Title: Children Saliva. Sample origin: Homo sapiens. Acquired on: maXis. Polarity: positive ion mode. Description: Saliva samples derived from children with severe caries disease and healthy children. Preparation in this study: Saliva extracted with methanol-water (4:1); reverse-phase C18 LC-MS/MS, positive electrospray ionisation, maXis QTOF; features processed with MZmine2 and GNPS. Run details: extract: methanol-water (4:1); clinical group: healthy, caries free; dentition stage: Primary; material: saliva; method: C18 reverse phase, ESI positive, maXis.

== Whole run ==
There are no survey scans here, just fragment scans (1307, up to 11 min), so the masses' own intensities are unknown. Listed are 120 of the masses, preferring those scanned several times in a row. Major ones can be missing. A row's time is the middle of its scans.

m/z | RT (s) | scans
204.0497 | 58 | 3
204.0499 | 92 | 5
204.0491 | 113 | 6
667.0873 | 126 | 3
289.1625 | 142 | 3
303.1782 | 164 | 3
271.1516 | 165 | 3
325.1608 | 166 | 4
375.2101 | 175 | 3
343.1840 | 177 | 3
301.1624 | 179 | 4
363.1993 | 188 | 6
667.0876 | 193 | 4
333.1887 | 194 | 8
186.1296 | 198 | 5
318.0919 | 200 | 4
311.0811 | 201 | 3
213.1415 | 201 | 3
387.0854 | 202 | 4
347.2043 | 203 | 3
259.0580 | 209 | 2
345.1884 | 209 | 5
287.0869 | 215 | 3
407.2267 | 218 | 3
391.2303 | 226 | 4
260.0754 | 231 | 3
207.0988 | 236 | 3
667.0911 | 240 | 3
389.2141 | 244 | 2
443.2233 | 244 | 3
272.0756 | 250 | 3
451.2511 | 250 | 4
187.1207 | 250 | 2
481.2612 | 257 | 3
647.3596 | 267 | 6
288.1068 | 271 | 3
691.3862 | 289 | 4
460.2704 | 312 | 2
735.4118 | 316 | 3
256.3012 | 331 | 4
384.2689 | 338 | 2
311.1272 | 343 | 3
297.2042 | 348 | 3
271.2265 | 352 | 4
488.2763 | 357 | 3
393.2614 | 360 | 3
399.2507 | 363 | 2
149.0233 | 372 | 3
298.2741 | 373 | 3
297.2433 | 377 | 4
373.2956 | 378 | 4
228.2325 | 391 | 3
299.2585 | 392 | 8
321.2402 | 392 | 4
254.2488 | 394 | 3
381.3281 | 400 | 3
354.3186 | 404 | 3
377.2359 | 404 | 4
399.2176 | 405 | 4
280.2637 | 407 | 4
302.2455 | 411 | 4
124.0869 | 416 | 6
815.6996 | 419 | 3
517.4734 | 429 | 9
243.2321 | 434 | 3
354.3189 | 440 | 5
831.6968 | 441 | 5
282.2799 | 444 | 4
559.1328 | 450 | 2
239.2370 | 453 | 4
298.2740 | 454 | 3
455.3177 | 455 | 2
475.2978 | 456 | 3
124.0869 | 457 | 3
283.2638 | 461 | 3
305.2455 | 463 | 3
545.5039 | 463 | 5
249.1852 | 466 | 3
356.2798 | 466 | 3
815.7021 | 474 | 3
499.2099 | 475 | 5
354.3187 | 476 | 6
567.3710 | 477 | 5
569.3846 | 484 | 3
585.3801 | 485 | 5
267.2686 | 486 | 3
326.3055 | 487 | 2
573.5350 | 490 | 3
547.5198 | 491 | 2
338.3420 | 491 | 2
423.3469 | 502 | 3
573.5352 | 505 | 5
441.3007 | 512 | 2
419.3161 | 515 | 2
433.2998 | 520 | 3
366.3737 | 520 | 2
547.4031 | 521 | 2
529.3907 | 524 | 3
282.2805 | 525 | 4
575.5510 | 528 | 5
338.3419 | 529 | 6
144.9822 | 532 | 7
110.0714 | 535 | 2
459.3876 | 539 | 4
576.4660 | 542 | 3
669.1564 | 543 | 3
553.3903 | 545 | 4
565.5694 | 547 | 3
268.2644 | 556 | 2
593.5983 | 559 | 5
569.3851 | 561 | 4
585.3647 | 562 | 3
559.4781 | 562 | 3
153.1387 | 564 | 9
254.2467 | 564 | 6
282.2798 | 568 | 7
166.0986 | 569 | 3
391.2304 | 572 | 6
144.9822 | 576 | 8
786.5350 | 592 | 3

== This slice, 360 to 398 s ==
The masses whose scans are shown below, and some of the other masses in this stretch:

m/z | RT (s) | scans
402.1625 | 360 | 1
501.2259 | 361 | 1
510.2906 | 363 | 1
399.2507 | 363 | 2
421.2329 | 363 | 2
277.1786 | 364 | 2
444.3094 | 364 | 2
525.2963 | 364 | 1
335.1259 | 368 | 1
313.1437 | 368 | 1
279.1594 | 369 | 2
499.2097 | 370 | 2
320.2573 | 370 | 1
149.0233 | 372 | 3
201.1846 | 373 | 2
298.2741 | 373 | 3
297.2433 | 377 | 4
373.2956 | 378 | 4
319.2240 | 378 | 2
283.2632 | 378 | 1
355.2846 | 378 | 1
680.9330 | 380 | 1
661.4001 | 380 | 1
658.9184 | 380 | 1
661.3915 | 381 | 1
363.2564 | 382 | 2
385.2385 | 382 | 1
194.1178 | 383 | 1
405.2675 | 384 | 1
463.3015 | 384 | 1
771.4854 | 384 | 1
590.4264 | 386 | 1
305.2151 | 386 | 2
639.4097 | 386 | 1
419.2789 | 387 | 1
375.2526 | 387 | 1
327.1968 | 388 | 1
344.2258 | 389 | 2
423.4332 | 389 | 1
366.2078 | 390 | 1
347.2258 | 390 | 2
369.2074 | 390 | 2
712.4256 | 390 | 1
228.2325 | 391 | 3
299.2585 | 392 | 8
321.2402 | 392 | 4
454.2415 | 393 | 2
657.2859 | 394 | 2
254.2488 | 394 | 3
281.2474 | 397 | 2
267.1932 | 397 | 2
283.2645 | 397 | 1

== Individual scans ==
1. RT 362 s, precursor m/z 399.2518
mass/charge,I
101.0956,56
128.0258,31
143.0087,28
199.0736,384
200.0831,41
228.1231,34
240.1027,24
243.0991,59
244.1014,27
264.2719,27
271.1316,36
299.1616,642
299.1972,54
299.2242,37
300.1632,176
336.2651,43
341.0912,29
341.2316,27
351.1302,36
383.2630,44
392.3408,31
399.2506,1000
[M+H]+ of C18H39O7P, probably Tri(butoxyethyl)phosphate, CCCCOCCOP(=O)(OCCOCCCC)OCCOCCCC. Class: Organic phosphoric acids and derivatives.
Possible structures for C18H39O7P [M+H]+ (probability): Tri(butoxyethyl)phosphate, CCCCOCCOP(=O)(OCCOCCCC)OCCOCCCC, p=0.85 | tris[2-(2-methylpropoxy)ethyl] phosphate, CC(C)COCCOP(=O)(OCCOCC(C)C)OCCOCC(C)C, p=0.03 | not listed, p=0.12

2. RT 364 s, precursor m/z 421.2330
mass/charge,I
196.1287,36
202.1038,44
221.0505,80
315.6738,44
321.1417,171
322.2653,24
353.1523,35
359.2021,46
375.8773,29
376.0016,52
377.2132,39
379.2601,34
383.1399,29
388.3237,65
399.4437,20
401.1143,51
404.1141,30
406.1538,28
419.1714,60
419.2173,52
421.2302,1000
Elutes with scan 1, and together they fit one molecule, C18H39O7P, as [M+H]+ there and [M+Na]+ here. [M+Na]+ of C18H39O7P: Tri(butoxyethyl)phosphate, CCCCOCCOP(=O)(OCCOCCCC)OCCOCCCC, or an isomer much like it.

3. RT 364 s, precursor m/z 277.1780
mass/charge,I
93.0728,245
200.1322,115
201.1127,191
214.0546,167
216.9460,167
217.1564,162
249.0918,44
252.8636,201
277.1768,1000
Neutral losses: C2H4O2 to 217.1564. Ion formula probably C15H26NaO3+. This scan alone may not settle the call.

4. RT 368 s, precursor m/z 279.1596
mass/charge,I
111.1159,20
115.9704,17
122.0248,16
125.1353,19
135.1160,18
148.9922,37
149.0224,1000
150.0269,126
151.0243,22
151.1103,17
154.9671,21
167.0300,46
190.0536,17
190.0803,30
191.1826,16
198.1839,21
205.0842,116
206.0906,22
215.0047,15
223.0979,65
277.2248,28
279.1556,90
Ion C16H23O4+, likely [M+H]+ of C16H22O4; structure open. Class: Benzene and substituted derivatives.
Possible structures for C16H22O4 [M+H]+ (probability): Dibutyl phthalate, CCCCOC(=O)c1ccccc1C(=O)OCCCC, p=0.12 | not listed, p=0.88

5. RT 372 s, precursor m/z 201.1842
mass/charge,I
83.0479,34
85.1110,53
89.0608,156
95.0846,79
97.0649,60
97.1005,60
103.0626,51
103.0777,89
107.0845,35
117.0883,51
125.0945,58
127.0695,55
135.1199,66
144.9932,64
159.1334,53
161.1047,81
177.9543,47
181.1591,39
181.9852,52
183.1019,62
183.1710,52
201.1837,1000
Ion C12H25O2+, likely [M+H]+ of C12H24O2; structure open.

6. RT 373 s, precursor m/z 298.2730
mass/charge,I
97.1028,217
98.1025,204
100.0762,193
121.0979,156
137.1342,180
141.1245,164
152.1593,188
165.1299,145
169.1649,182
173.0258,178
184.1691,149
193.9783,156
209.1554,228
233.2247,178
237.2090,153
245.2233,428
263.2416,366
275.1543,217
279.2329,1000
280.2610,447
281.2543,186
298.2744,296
Neutral losses: H2O to 280.2610. Ion formula probably C18H36NO2+. Some main peaks are unassigned, so the spectrum may be mixed.

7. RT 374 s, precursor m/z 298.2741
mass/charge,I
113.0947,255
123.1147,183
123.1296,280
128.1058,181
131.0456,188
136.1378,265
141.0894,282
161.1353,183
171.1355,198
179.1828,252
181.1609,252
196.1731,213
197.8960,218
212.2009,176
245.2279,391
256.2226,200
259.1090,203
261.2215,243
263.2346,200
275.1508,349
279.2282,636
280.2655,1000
The ion is C18H36NO2+. Some main peaks are unassigned, so the spectrum may be mixed.

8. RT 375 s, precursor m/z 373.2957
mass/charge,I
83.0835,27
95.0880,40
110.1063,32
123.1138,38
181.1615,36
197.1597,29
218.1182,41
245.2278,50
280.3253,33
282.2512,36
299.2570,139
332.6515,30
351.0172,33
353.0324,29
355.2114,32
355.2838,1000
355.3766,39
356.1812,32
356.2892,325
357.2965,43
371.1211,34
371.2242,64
Neutral losses: H2O to 355.2838. Ion C21H41O5+, likely [M+H]+ of C21H40O5; structure open.

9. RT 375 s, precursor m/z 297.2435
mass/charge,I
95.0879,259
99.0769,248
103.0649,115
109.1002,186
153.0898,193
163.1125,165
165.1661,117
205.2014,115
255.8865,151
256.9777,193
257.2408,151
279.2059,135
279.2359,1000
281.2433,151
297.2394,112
Ion C18H33O3+, likely [M+H]+ of C18H32O3; structure open.

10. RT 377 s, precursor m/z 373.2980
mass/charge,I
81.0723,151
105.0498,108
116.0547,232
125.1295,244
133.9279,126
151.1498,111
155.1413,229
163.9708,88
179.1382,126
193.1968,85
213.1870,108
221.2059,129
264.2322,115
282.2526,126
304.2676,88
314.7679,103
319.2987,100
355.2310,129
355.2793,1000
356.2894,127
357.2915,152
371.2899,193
The ion is C21H41O5+. This scan alone may not settle the call. Some main peaks are unassigned, so the spectrum may be mixed.

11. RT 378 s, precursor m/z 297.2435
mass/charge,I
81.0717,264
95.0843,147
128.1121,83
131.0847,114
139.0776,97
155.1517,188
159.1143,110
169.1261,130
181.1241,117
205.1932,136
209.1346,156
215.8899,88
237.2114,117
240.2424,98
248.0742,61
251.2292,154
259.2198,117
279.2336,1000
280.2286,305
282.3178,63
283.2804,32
Neutral losses: H2O to 279.2336. The ion is C18H33O3+. This scan alone may not settle the call.

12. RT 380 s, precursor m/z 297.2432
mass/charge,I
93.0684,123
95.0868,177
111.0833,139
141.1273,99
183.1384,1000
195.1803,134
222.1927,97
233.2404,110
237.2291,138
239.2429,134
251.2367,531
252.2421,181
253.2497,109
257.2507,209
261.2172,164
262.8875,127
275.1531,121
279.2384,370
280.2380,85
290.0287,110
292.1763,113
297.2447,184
Neutral losses: CH2O2 to 251.2367. Ion C18H33O3+, likely [M+H]+ of C18H32O3; structure open.

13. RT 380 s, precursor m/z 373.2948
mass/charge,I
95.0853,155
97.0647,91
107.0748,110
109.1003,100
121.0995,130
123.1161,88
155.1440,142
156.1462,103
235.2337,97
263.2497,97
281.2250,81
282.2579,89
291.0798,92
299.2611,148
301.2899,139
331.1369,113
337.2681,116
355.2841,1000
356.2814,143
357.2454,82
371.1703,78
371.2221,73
The ion is C21H41O5+.

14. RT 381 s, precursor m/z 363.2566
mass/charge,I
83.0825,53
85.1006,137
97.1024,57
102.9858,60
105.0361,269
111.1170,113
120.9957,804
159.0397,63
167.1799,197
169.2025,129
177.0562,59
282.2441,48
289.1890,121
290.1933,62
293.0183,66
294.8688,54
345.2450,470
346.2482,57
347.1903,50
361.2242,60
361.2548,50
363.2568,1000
Neutral losses: H2O to 345.2450. Ion formula probably C19H39O4S+.
Possible structures for C19H38O4S [M+H]+ (probability): 3-hexadecylsulfonylpropanoic acid, CCCCCCCCCCCCCCCCS(=O)(=O)CCC(=O)O, p=0.15 | 2,3-dihydroxypropyl 2-tetradecylsulfanylacetate, CCCCCCCCCCCCCCSCC(=O)OCC(O)CO, p=0.04 | 2-[(E)-hex-1-enyl]tridecyl hydrogen sulfate, CCCCC=CC(CCCCCCCCCCC)COS(=O)(=O)O, p=0.04 | not listed, p=0.77

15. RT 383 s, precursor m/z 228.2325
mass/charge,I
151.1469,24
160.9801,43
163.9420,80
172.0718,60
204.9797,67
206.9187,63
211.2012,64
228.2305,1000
Ion formula probably C14H30NO+. This scan alone may not settle the call.

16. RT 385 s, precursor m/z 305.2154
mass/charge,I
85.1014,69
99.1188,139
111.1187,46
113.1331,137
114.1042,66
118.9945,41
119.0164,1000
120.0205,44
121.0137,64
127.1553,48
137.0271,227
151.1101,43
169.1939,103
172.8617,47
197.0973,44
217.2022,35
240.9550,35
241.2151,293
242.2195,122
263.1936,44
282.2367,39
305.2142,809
Ion C16H33O3S+, likely [M+H]+ of C16H32O3S; structure open.

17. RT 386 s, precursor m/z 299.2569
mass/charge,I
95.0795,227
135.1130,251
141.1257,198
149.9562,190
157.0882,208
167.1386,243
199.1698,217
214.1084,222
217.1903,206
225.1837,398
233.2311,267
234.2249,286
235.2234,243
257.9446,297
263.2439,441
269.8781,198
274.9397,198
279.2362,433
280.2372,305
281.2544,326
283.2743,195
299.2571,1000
The ion is C18H35O3+. This scan alone may not settle the call. Some main peaks are unassigned, so the spectrum may be mixed.

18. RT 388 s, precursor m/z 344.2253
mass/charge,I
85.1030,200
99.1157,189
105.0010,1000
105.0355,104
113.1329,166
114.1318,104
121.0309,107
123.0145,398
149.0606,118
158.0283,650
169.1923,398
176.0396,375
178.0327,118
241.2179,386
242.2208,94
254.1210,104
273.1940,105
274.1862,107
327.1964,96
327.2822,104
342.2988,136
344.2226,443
Ion formula probably C18H34NO3S+. This scan alone may not settle the call.

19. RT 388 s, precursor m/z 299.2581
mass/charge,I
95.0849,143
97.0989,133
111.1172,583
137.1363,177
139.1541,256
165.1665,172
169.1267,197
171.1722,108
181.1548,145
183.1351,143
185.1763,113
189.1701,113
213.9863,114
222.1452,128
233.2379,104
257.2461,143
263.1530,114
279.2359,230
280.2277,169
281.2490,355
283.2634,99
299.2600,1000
Neutral losses: C2H2O to 257.2461. The ion is C18H35O3+. Some main peaks are unassigned, so the spectrum may be mixed.

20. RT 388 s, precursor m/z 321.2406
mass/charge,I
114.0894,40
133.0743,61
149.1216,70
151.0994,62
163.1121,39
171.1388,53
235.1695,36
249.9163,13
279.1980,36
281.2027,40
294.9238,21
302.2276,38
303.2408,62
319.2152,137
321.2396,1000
Ion formula probably C20H33O3+. This scan alone may not settle the call.

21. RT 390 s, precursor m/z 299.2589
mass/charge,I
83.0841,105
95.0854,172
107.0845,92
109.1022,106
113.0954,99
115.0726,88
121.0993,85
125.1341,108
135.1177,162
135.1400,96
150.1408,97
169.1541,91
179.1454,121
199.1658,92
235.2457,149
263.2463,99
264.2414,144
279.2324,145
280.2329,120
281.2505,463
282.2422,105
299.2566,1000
The ion is C18H35O3+.

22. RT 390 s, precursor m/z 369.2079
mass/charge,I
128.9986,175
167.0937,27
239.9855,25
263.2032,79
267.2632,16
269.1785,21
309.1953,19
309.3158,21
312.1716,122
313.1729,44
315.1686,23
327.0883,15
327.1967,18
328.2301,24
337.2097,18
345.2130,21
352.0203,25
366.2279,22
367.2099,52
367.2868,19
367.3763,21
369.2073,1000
Neutral losses: C2H2O to 327.1967. Ion formula probably C18H34NaO4S+. This ion alone may not settle the call.

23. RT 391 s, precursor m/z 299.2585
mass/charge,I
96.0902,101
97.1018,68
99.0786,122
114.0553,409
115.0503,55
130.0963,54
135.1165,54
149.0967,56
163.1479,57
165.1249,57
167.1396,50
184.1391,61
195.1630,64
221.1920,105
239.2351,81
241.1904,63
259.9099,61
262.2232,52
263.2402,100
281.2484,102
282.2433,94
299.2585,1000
Neutral losses: H2O to 281.2484. Ion formula probably C18H35O3+.

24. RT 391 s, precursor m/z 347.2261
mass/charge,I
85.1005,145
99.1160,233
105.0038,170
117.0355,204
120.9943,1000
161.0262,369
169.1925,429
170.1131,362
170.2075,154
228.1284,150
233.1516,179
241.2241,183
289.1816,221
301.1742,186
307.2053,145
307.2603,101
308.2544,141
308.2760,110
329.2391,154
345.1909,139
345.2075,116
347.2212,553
Fragments with one fitting formula: 99.1160 C7H15+, 85.1005 C6H13+. No formula scored well. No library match.

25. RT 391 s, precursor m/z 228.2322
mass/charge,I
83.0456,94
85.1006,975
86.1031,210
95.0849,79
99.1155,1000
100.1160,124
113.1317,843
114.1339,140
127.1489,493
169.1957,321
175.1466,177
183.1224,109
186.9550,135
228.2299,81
The ion is C14H30NO+. This scan alone may not settle the call.

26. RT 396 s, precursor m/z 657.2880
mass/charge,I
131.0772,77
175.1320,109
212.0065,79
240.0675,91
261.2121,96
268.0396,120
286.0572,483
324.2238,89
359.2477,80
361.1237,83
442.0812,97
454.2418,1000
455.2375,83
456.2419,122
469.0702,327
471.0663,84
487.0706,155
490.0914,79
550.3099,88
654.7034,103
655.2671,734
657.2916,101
Level 4: C34H38FN8O3P | [M+H]+.

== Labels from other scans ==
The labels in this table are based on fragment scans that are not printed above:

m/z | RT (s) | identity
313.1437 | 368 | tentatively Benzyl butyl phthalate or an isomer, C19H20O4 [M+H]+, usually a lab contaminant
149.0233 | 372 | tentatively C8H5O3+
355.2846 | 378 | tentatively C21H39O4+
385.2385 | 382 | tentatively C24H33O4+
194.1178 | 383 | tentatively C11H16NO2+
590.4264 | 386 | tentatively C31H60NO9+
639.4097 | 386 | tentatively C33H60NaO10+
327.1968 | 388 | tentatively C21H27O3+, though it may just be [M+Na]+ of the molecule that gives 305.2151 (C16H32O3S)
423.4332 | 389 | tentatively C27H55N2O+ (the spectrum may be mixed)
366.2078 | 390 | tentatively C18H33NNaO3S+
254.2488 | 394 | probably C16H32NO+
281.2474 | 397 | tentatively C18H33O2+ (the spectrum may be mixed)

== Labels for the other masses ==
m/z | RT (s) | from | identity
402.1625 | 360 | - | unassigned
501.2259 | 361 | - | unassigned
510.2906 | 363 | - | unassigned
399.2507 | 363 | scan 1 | likely Tri(butoxyethyl)phosphate, C18H39O7P [M+H]+, usually a lab contaminant
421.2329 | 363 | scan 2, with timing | probably [M+Na]+ of the molecule that gives 399.2507 (likely Tri(butoxyethyl)phosphate), usually a lab contaminant
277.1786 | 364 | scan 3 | tentatively C15H26NaO3+
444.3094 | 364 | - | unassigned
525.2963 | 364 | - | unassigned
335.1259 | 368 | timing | probably [M+Na]+ of the molecule that gives 313.1437 (tentatively Benzyl butyl phthalate or an isomer), usually a lab contaminant
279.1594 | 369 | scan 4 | probably C16H22O4 [M+H]+
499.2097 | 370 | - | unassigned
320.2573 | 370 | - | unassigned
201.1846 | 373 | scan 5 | probably C12H24O2 [M+H]+
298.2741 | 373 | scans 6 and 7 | tentatively C18H36NO2+ (the spectrum may be mixed)
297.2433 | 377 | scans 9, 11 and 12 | probably C18H32O3 [M+H]+
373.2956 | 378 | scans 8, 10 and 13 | probably C21H40O5 [M+H]+
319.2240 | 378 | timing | probably [M+Na]+ of the molecule that gives 297.2433 (C18H32O3)
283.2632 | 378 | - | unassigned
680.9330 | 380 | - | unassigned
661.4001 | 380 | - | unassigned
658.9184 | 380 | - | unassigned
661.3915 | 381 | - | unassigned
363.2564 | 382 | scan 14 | tentatively C19H39O4S+
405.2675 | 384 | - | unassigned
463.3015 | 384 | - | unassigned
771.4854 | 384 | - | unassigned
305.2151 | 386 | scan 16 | probably C16H32O3S [M+H]+
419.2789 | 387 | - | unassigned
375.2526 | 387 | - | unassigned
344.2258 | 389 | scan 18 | tentatively C18H34NO3S+
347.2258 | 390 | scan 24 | unassigned
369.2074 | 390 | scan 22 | tentatively C18H34NaO4S+
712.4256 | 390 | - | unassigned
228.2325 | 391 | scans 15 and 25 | tentatively C14H30NO+
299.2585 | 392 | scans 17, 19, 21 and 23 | probably C18H35O3+ (the spectrum may be mixed)
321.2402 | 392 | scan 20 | tentatively C20H33O3+
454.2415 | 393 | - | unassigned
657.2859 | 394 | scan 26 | probably C34H38FN8O3P [M+H]+
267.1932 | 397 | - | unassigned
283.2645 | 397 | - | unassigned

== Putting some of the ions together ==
- At 363 s, 2 masses probably come from one molecule, likely Tri(butoxyethyl)phosphate (C18H39O7P), usually a lab contaminant: 399.2507 [M+H]+ and 421.2329 [M+Na]+.
- At 368 s, 2 masses probably come from one molecule, tentatively Benzyl butyl phthalate or an isomer (C19H20O4), usually a lab contaminant: 313.1437 [M+H]+ and 335.1259 [M+Na]+.
- At 377 s, 2 masses probably come from one molecule, C18H32O3: 297.2433 [M+H]+ and 319.2240 [M+Na]+.